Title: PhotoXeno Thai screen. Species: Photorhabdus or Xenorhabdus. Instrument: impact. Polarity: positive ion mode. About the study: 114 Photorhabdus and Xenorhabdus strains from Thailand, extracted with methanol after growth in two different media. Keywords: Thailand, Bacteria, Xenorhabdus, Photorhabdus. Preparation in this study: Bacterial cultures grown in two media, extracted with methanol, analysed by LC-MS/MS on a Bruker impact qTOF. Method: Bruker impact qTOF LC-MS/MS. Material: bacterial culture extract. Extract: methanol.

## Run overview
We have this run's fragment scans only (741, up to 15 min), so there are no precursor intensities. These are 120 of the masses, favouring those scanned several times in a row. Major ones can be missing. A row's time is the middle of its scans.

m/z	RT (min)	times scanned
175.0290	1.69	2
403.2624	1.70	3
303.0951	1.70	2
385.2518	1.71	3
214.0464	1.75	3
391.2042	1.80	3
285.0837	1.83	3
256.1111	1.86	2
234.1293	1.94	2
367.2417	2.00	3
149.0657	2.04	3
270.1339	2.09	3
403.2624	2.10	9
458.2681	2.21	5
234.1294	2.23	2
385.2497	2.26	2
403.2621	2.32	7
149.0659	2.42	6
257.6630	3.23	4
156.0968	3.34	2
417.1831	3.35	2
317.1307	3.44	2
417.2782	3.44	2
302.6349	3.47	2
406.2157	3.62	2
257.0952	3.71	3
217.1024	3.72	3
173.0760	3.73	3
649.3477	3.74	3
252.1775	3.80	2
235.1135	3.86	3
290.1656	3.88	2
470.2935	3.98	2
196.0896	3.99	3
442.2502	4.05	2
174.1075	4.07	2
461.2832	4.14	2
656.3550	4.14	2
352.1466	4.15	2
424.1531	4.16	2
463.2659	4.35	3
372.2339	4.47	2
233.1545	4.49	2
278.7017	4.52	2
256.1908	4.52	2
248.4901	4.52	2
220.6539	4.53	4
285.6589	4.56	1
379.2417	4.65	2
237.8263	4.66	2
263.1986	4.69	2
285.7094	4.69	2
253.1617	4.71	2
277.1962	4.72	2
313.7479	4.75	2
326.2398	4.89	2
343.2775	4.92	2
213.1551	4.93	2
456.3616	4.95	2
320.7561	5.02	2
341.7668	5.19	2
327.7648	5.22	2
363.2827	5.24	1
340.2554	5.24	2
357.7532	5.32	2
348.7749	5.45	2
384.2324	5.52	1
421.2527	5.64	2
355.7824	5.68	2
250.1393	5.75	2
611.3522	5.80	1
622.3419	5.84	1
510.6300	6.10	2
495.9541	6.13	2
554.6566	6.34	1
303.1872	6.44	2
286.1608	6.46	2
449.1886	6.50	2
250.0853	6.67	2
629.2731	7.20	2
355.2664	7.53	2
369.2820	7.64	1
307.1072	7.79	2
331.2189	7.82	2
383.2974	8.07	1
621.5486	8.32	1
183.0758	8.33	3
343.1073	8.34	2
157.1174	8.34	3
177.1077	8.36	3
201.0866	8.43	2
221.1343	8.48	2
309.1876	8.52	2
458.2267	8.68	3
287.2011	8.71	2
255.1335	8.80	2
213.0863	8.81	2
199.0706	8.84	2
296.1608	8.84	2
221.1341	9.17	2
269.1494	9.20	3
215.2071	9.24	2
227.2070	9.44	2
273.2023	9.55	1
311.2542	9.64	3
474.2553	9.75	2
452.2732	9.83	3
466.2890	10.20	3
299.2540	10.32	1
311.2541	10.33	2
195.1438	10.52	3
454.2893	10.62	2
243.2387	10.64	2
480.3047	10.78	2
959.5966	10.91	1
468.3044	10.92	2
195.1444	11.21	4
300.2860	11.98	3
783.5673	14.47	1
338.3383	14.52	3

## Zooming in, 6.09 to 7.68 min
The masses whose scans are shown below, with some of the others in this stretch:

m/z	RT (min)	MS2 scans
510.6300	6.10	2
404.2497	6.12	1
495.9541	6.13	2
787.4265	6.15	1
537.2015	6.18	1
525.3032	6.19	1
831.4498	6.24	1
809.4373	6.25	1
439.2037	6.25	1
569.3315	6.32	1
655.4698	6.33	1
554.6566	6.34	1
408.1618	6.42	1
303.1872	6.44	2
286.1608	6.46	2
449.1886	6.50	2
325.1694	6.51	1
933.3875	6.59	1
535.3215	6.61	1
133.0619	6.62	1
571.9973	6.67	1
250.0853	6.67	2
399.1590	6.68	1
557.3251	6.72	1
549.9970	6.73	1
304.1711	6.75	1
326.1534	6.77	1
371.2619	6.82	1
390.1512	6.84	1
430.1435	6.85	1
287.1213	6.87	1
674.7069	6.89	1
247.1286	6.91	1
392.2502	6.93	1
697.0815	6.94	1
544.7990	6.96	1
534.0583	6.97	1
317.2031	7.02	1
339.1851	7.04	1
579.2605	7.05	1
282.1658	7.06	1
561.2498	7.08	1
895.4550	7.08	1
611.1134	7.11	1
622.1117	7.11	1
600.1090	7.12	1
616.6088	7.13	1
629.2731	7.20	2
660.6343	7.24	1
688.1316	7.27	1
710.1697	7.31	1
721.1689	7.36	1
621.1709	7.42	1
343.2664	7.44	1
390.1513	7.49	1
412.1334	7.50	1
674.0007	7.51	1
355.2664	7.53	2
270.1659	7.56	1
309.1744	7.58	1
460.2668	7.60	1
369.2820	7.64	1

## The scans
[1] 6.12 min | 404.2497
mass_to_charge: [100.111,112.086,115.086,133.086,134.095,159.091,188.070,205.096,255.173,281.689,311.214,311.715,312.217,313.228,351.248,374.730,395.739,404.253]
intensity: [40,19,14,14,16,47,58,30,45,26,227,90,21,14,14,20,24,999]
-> By mass alone: 115.086 C5H11N2O+, 100.111 C6H14N+.

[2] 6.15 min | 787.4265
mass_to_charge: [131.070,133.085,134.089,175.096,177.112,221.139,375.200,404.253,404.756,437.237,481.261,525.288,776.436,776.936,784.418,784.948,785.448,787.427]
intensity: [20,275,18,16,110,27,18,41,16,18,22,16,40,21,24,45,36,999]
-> Tentative composition C36H67O18+. Estimated probability 0.77.
Annotated peaks:
- 787.427 = precursor
- 525.288 = C24H45O12+
- 481.261 = C22H41O11+
- 437.237 = C20H37O10+
- 375.200 = C18H31O8+
- 221.139 = C10H21O5+
- 177.112 = C8H17O4+
- 175.096 = C8H15O4+
- 133.085 = C6H13O3+
- 131.070 = C6H11O3+

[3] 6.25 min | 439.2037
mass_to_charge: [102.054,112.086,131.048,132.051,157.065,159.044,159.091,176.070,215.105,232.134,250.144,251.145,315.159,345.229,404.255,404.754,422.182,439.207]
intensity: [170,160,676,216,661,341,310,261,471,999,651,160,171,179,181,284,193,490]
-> Likely formula C21H30N2O8 ([M+H]+, ion C21H31N2O8+). This scan alone may not settle the call. Estimated probability 0.80.
Annotated peaks:
- 439.207 = precursor
- 422.182 = C21H28NO8+
- 315.159 = C19H23O4+
- 250.144 = C14H20NO3+
- 232.134 = C14H18NO2+
- 215.105 = C14H15O2+
- 176.070 = C10H10NO2+
- 159.091 = C10H11N2+
- 159.044 = C10H7O2+
- 157.065 = C11H9O+
- 131.048 = C9H7O+
- 102.054 = C4H8NO2+
Ranked candidates for C21H30N2O8 [M+H]+:
- COc1cccc2c1C(=O)OC(C(CC(C)C)NC(=O)C(O)C(O)C(N)CC(=O)O)C2: 0.18
- something else: 0.82

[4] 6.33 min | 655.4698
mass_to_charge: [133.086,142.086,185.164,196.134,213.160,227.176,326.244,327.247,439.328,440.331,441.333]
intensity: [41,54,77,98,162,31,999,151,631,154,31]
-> Likely formula C33H62N6O7 ([M+H]+, ion C33H63N6O7+). Estimated probability 0.96. Likely class: Carboxylic acids and derivatives.
Annotated peaks:
- 439.328 = C23H43N4O4+
- 213.160 = C11H21N2O2+
- 196.134 = C11H18NO2+
- 185.164 = C10H21N2O+
- 142.086 = C7H12NO2+

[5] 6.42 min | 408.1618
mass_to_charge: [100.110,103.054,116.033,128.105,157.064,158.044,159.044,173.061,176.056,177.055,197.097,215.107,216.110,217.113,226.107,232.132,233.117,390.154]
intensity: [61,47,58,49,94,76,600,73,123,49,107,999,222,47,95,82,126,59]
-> Likely formula C20H25NO8 ([M+H]+, ion C20H26NO8+). Estimated probability 0.96.
Annotated peaks:
- 390.154 = C20H24NO7+
- 233.117 = C14H17O3+
- 232.132 = C14H18NO2+
- 226.107 = C11H16NO4+
- 215.107 = C14H15O2+
- 197.097 = C14H13O+
- 177.055 = C10H9O3+
- 176.056 = C6H10NO5+
- 159.044 = C10H7O2+
- 158.044 = C6H8NO4+
- 157.064 = C11H9O+
- 128.105 = C7H14NO+
- 116.033 = C4H6NO3+
- 103.054 = C8H7+
- 100.110 = C6H14N+
Ranked candidates for C20H25NO8 [M+H]+:
- CC(C)CC(NC(=O)C(O)C1OC(=O)CC1O)C1Cc2cccc(O)c2C(=O)O1 (in silico): 0.17
- something else: 0.83

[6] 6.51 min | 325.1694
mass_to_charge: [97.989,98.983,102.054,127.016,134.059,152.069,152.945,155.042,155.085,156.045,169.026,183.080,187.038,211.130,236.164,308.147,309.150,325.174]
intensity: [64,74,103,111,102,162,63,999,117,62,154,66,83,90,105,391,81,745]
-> Likely formula C14H26N2O5 ([M+Na]+, ion C14H26N2NaO5+). Estimated probability 0.90.
Annotated peaks:
- 325.174 = precursor
- 308.147 = C14H23NNaO5+
- 236.164 = C14H22NO2+
- 183.080 = C13H11O+
- 155.085 = C12H11+
- 134.059 = C8H8NO+
- 102.054 = C4H8NO2+
Ranked candidates for C14H26N2O5 [M+Na]+:
- 3-hydroxydecanoyl asparagine, CCCCCCCC(O)CC(=O)NC(CC(N)=O)C(=O)O (in silico): 0.15
- something else: 0.85

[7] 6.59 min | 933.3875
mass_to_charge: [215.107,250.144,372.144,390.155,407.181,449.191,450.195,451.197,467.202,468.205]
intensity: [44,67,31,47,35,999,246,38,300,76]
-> The ion is C44H61N4O18+. Estimated probability 0.92.
Annotated peaks:
- 250.144 = C14H20NO3+
- 215.107 = C14H15O2+
Ranked candidates for C22H30N2O9 [2M+H]+:
- CC(=O)NC(CC(=O)O)C(O)C(O)C(=O)NC(CC(C)C)C1Cc2cccc(O)c2C(=O)O1 (in silico): 0.15
- something else: 0.85

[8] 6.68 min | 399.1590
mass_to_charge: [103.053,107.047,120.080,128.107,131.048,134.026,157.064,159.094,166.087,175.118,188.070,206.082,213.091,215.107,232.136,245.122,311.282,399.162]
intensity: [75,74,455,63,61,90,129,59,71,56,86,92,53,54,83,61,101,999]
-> No annotation.

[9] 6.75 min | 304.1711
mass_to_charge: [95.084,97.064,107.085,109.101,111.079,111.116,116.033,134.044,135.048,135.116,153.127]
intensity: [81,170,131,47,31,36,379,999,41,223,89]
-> Likely formula C14H25NO6 ([M+H]+, ion C14H26NO6+). Estimated probability 0.99. Likely class: Carboxylic acids and derivatives.
Annotated peaks:
- 153.127 = C10H17O+
- 135.116 = C10H15+
- 134.044 = C4H8NO4+
- 116.033 = C4H6NO3+
- 109.101 = C8H13+
- 107.085 = C8H11+
- 97.064 = C6H9O+
- 95.084 = C7H11+
Ranked candidates for C14H25NO6 [M+H]+:
- 3-hydroxydecanoyl aspartic acid, CCCCCCCC(O)CC(=O)NC(CC(=O)O)C(=O)O (in silico): 0.15
- something else: 0.85

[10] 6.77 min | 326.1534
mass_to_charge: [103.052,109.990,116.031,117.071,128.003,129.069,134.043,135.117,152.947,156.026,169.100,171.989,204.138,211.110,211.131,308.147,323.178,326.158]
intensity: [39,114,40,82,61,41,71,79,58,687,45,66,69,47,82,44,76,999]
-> Comes out with scan 9, and the two masses fit one molecule, C14H25NO6, as [M+H]+ there and [M+Na]+ here. That would make the ion C14H25NNaO6+.
Annotated peaks:
- 326.158 = precursor
- 308.147 = C14H23NNaO5+
- 204.138 = C13H18NO+
- 156.026 = C4H7NNaO4+
- 135.117 = C10H15+
- 134.043 = C4H8NO4+
- 129.069 = C10H9+
- 117.071 = C9H9+
- 116.031 = C2H7NNaO3+

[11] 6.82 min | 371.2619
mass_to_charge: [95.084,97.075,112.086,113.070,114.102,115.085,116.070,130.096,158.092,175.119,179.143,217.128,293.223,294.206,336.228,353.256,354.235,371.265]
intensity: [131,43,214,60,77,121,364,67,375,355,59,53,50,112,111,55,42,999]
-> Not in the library, but it fragments like 3-hydroxylauroyl arginine (CCCCCCCCCC(O)CC(=O)NC(=N)NCCCC(N)C(=O)O) offset by -2.0157 = -H2. That gives C18H34N4O4 ([M+H]+). The scaffold is a hypothesis.
Annotated peaks:
- 371.265 = precursor
- 354.235 = C18H32N3O4+
- 353.256 = C18H33N4O3+
- 336.228 = C18H30N3O3+
- 294.206 = C17H28NO3+
- 293.223 = C17H29N2O2+
- 217.128 = C8H17N4O3+
- 179.143 = C12H19O+
- 175.119 = C6H15N4O2+
- 158.092 = C6H12N3O2+
- 130.096 = C5H12N3O+
- 116.070 = C5H10NO2+
- 115.085 = C5H11N2O+
- 114.102 = C5H12N3+
- 113.070 = C5H9N2O+
- 112.086 = C5H10N3+
- 97.075 = C5H9N2+
- 95.084 = C7H11+

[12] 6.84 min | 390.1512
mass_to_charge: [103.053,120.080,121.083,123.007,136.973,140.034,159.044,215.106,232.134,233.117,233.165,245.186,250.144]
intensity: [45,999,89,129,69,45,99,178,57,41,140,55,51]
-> Tentative composition C20H24NO7+. This scan alone may not settle the call. Estimated probability 0.75.
Annotated peaks:
- 250.144 = C14H20NO3+
- 233.117 = C14H17O3+
- 232.134 = C14H18NO2+
- 215.106 = C14H15O2+
- 159.044 = C10H7O2+
- 140.034 = C6H6NO3+
- 120.080 = C8H10N+
- 103.053 = C8H7+
Ranked candidates for C20H23NO7 [M+H]+:
- AI-77-F, CC(C)CC(NC(=O)C(O)C1C=CC(=O)O1)C1Cc2cccc(O)c2C(=O)O1: 0.39
- something else: 0.61

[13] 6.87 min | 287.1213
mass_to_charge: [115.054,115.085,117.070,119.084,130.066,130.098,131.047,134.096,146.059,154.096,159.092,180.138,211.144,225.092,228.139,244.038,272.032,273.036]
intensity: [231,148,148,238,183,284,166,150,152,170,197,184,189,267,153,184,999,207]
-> By mass alone: 115.085 C5H11N2O+.

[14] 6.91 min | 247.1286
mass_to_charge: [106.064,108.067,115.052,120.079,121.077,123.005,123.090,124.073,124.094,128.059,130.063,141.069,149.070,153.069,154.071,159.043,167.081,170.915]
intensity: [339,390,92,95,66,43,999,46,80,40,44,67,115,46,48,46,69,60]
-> Unassigned.

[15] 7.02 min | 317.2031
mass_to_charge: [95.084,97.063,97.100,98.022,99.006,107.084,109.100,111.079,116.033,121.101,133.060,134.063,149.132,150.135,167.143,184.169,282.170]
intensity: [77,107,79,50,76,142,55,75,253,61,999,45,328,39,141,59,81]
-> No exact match. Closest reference: FA 11:1 amide of asparagine ([M+H]+ 299.1965), shifted by +18.0106 (+H2O). Ion formula C15H29N2O5+. The link is tentative.
Annotated peaks:
- 282.170 = C15H24NO4+
- 184.169 = C11H22NO+
- 167.143 = C11H19O+
- 149.132 = C11H17+
- 133.060 = C4H9N2O3+
- 121.101 = C9H13+
- 116.033 = C4H6NO3+
- 111.079 = C7H11O+
- 107.084 = C8H11+
- 99.006 = C4H3O3+
- 98.022 = C4H4NO2+
- 97.063 = C6H9O+
- 95.084 = C7H11+

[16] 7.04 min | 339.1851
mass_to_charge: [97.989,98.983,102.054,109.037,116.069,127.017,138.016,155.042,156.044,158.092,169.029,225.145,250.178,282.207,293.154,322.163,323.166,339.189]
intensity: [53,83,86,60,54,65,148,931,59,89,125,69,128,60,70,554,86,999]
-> Likely formula C15H28N2O5 ([M+Na]+, ion C15H28N2NaO5+). Estimated probability 0.88.
Annotated peaks:
- 339.189 = precursor
- 322.163 = C15H25NNaO5+
- 158.092 = C9H13NNa+
- 138.016 = C4H5NNaO3+
- 116.069 = C5H10NO2+
- 109.037 = C3H6N2NaO+
- 102.054 = C4H8NO2+
Ranked candidates for C15H28N2O5 [M+Na]+:
- 3-hydroxyundecanoyl asparagine, CCCCCCCCC(O)CC(=O)NC(CC(N)=O)C(=O)O (in silico): 0.13
- something else: 0.87

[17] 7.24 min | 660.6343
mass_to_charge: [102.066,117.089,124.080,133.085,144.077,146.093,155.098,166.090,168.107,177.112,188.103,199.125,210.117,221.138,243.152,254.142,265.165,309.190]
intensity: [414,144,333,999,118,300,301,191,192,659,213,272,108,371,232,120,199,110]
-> Formula candidates: C42H82N3O2+ 0.33.

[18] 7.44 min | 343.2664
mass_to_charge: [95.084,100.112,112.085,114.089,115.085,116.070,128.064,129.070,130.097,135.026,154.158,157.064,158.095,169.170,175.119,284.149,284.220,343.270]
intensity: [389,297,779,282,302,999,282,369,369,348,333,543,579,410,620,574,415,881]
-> Likely formula C17H34N4O3 ([M+H]+, ion C17H35N4O3+). Estimated probability 0.75. Likely class: Carboxylic acids and derivatives.
Annotated peaks:
- 343.270 = precursor
- 284.220 = C16H30NO3+
- 175.119 = C6H15N4O2+
- 169.170 = C10H21N2+
- 158.095 = C11H12N+
- 157.064 = C11H9O+
- 154.158 = C10H20N+
- 130.097 = C5H12N3O+
- 129.070 = C10H9+
- 116.070 = C5H10NO2+
- 115.085 = C5H11N2O+
- 112.085 = C5H10N3+
- 100.112 = C6H14N+
- 95.084 = C7H11+
Ranked candidates for C17H34N4O3 [M+H]+:
- Arg-C11:0, CCCCCCCCCCC(=O)NC(CCCNC(=N)N)C(=O)O (in silico): 0.11
- something else: 0.89

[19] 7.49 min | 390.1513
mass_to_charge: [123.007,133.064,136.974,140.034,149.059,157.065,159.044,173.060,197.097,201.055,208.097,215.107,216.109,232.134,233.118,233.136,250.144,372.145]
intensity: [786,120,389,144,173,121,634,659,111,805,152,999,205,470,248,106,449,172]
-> Likely formula C20H23NO7 ([M+H]+, ion C20H24NO7+). Estimated probability 0.96.
Annotated peaks:
- 372.145 = C20H22NO6+
- 250.144 = C14H20NO3+
- 232.134 = C14H18NO2+
- 215.107 = C14H15O2+
- 208.097 = C11H14NO3+
- 201.055 = C12H9O3+
- 197.097 = C14H13O+
- 173.060 = C11H9O2+
- 159.044 = C10H7O2+
- 157.065 = C11H9O+
- 149.059 = C9H9O2+
- 140.034 = C6H6NO3+
- 133.064 = C9H9O+
Ranked candidates for C20H23NO7 [M+H]+:
- AI-77-F, CC(C)CC(NC(=O)C(O)C1C=CC(=O)O1)C1Cc2cccc(O)c2C(=O)O1: 0.24
- CC(C)CC(NC(=O)C=C1C=CC(=O)O1)C(O)Cc1cccc(O)c1C(=O)O (in silico): 0.03
- something else: 0.73

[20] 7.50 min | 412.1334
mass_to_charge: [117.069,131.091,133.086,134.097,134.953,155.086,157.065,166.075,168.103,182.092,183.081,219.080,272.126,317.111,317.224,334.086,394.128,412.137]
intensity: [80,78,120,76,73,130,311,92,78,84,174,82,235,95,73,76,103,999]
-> Comes out with scan 19, and together they fit one molecule, C20H23NO7, as [M+H]+ there and [M+Na]+ here. That would make the ion C20H23NNaO7+.
Annotated peaks:
- 412.137 = precursor
- 394.128 = C20H21NNaO6+
- 334.086 = C14H17NNaO7+
- 317.111 = C19H18NaO3+
- 183.081 = C13H11O+
- 182.092 = C11H13NNa+
- 168.103 = C9H14NO2+
- 157.065 = C11H9O+
- 155.086 = C12H11+
- 134.097 = C9H12N+
- 133.086 = C6H13O3+

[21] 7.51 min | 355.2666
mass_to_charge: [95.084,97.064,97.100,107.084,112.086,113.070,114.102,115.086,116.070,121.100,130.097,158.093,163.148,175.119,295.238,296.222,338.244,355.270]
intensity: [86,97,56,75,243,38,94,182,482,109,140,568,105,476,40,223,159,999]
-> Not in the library, but it fragments like FA 14:1 amide of arginine offset by -28.0313 = -C2H4. Formula C18H34N4O3, [M+H]+. Most simply C2H4 fewer (chain two carbons shorter), position undetermined.
Annotated peaks:
- 355.270 = precursor
- 338.244 = C18H32N3O3+
- 296.222 = C17H30NO3+
- 295.238 = C17H31N2O2+
- 175.119 = C6H15N4O2+
- 163.148 = C12H19+
- 158.093 = C6H12N3O2+
- 130.097 = C5H12N3O+
- 121.100 = C9H13+
- 116.070 = C5H10NO2+
- 115.086 = C5H11N2O+
- 114.102 = C5H12N3+
- 113.070 = C5H9N2O+
- 112.086 = C5H10N3+
- 107.084 = C8H11+
- 97.100 = C7H13+
- 95.084 = C7H11+

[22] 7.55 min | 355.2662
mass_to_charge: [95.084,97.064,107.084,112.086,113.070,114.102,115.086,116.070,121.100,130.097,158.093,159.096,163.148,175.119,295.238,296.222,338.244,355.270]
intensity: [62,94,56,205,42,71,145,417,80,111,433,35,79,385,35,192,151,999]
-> Level 3: related to FA 14:1 amide of arginine, with -C2H4 (-28.0313 Da). Ion C18H35N4O3+, neutral C18H34N4O3. Probably C2H4 fewer (chain two carbons shorter); the site is not known.
Annotated peaks:
- 355.270 = precursor
- 338.244 = C18H32N3O3+
- 296.222 = C17H30NO3+
- 295.238 = C17H31N2O2+
- 175.119 = C6H15N4O2+
- 163.148 = C12H19+
- 158.093 = C6H12N3O2+
- 130.097 = C5H12N3O+
- 121.100 = C9H13+
- 116.070 = C5H10NO2+
- 115.086 = C5H11N2O+
- 114.102 = C5H12N3+
- 113.070 = C5H9N2O+
- 112.086 = C5H10N3+
- 107.084 = C8H11+
- 95.084 = C7H11+

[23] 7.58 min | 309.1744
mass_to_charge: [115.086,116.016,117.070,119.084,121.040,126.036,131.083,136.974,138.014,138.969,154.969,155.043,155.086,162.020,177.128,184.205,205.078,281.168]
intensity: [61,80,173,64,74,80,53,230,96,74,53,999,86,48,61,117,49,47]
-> Tentative composition C14H26N2NaO4+. This ion alone may not settle the call. Estimated probability 0.53.
Annotated peaks:
- 184.205 = C12H26N+
- 177.128 = C12H17O+
- 155.086 = C12H11+
- 138.014 = C4H5NNaO3+
- 121.040 = C6H5N2O+
- 119.084 = C9H11+
- 117.070 = C9H9+
- 115.086 = C5H11N2O+

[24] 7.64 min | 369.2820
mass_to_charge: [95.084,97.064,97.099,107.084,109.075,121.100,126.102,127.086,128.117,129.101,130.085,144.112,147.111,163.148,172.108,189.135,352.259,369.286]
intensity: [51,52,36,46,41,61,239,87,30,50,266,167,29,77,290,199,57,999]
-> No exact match. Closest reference: FA 12:1 amide of arginine ([M+H]+ 355.2704), shifted by +14.0157 (+CH2). Formula C19H36N4O3, [M+H]+. Reads as one more CH2 (methylated form or homolog). The scaffold is a hypothesis.
Annotated peaks:
- 369.286 = precursor
- 352.259 = C19H34N3O3+
- 189.135 = C7H17N4O2+
- 172.108 = C7H14N3O2+
- 163.148 = C12H19+
- 147.111 = C6H15N2O2+
- 144.112 = C6H14N3O+
- 130.085 = C6H12NO2+
- 129.101 = C6H13N2O+
- 128.117 = C6H14N3+
- 126.102 = C6H12N3+
- 121.100 = C9H13+
- 107.084 = C8H11+
- 97.099 = C7H13+
- 95.084 = C7H11+

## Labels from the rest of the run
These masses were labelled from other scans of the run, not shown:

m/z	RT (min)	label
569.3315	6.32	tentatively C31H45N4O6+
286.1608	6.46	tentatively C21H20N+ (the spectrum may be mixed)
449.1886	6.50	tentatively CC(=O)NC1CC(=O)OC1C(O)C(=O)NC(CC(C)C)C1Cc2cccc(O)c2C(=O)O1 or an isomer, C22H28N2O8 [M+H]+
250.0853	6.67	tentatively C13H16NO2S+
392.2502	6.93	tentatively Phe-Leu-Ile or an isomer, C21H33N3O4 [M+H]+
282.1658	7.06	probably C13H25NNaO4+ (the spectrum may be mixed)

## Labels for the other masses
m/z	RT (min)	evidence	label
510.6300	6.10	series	probably a PEG-type polymer or detergent, in a series with steps of C2H4O
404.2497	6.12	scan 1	no label
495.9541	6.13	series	probably a PEG-type polymer or detergent, in a series with steps of C2H4O
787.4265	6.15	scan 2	tentatively C36H67O18+
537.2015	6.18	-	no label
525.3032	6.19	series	probably a PEG-type polymer or detergent, in a series with steps of C2H4O
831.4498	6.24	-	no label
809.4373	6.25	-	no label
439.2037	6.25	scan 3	probably C21H30N2O8 [M+H]+
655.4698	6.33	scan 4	probably C33H62N6O7 [M+H]+
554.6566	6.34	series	probably a PEG-type polymer or detergent, in a series with steps of C2H4O
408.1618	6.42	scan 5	probably C20H25NO8 [M+H]+
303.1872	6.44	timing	probably [M+H]+ of the molecule that gives 325.1694 (C14H26N2O5)
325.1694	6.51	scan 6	probably C14H26N2O5 [M+Na]+
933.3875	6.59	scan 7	C44H61N4O18+
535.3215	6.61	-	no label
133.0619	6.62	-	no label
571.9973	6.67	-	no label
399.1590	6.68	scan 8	no label
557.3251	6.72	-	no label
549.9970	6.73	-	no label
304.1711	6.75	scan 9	probably C14H25NO6 [M+H]+
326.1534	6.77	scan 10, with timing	probably [M+Na]+ of the molecule that gives 304.1711 (C14H25NO6)
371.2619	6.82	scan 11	probably C18H34N4O4 [M+H]+
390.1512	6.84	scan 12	tentatively C20H24NO7+
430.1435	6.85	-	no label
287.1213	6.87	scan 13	no label
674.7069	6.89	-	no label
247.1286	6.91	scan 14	no label
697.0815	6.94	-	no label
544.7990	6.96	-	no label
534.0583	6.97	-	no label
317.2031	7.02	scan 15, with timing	probably [M+H]+ of the molecule that gives 339.1851 (C15H28N2O5)
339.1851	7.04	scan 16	probably C15H28N2O5 [M+Na]+
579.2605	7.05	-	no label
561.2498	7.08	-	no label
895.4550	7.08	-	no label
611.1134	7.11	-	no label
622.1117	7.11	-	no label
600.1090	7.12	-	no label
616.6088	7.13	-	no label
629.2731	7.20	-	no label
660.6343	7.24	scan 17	no label
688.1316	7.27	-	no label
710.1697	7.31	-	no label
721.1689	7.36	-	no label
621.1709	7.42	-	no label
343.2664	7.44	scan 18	probably C17H34N4O3 [M+H]+
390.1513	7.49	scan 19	probably C20H23NO7 [M+H]+
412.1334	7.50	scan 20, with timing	probably [M+Na]+ of the molecule that gives 390.1513 (C20H23NO7)
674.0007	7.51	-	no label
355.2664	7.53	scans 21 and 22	probably C18H34N4O3 [M+H]+
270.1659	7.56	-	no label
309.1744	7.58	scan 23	tentatively C14H26N2NaO4+
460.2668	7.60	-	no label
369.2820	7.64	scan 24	probably C19H36N4O3 [M+H]+

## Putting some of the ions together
- At 6.51 min, 2 masses probably come from one molecule, C14H26N2O5: 325.1694 [M+Na]+ and 303.1872 [M+H]+.
- At 6.75 min, 2 masses probably come from one molecule, C14H25NO6: 304.1711 [M+H]+ and 326.1534 [M+Na]+.
- At 7.04 min, 2 masses probably come from one molecule, C15H28N2O5: 339.1851 [M+Na]+ and 317.2031 [M+H]+.
- At 7.49 min, 2 masses probably come from one molecule, C20H23NO7: 390.1513 [M+H]+ and 412.1334 [M+Na]+.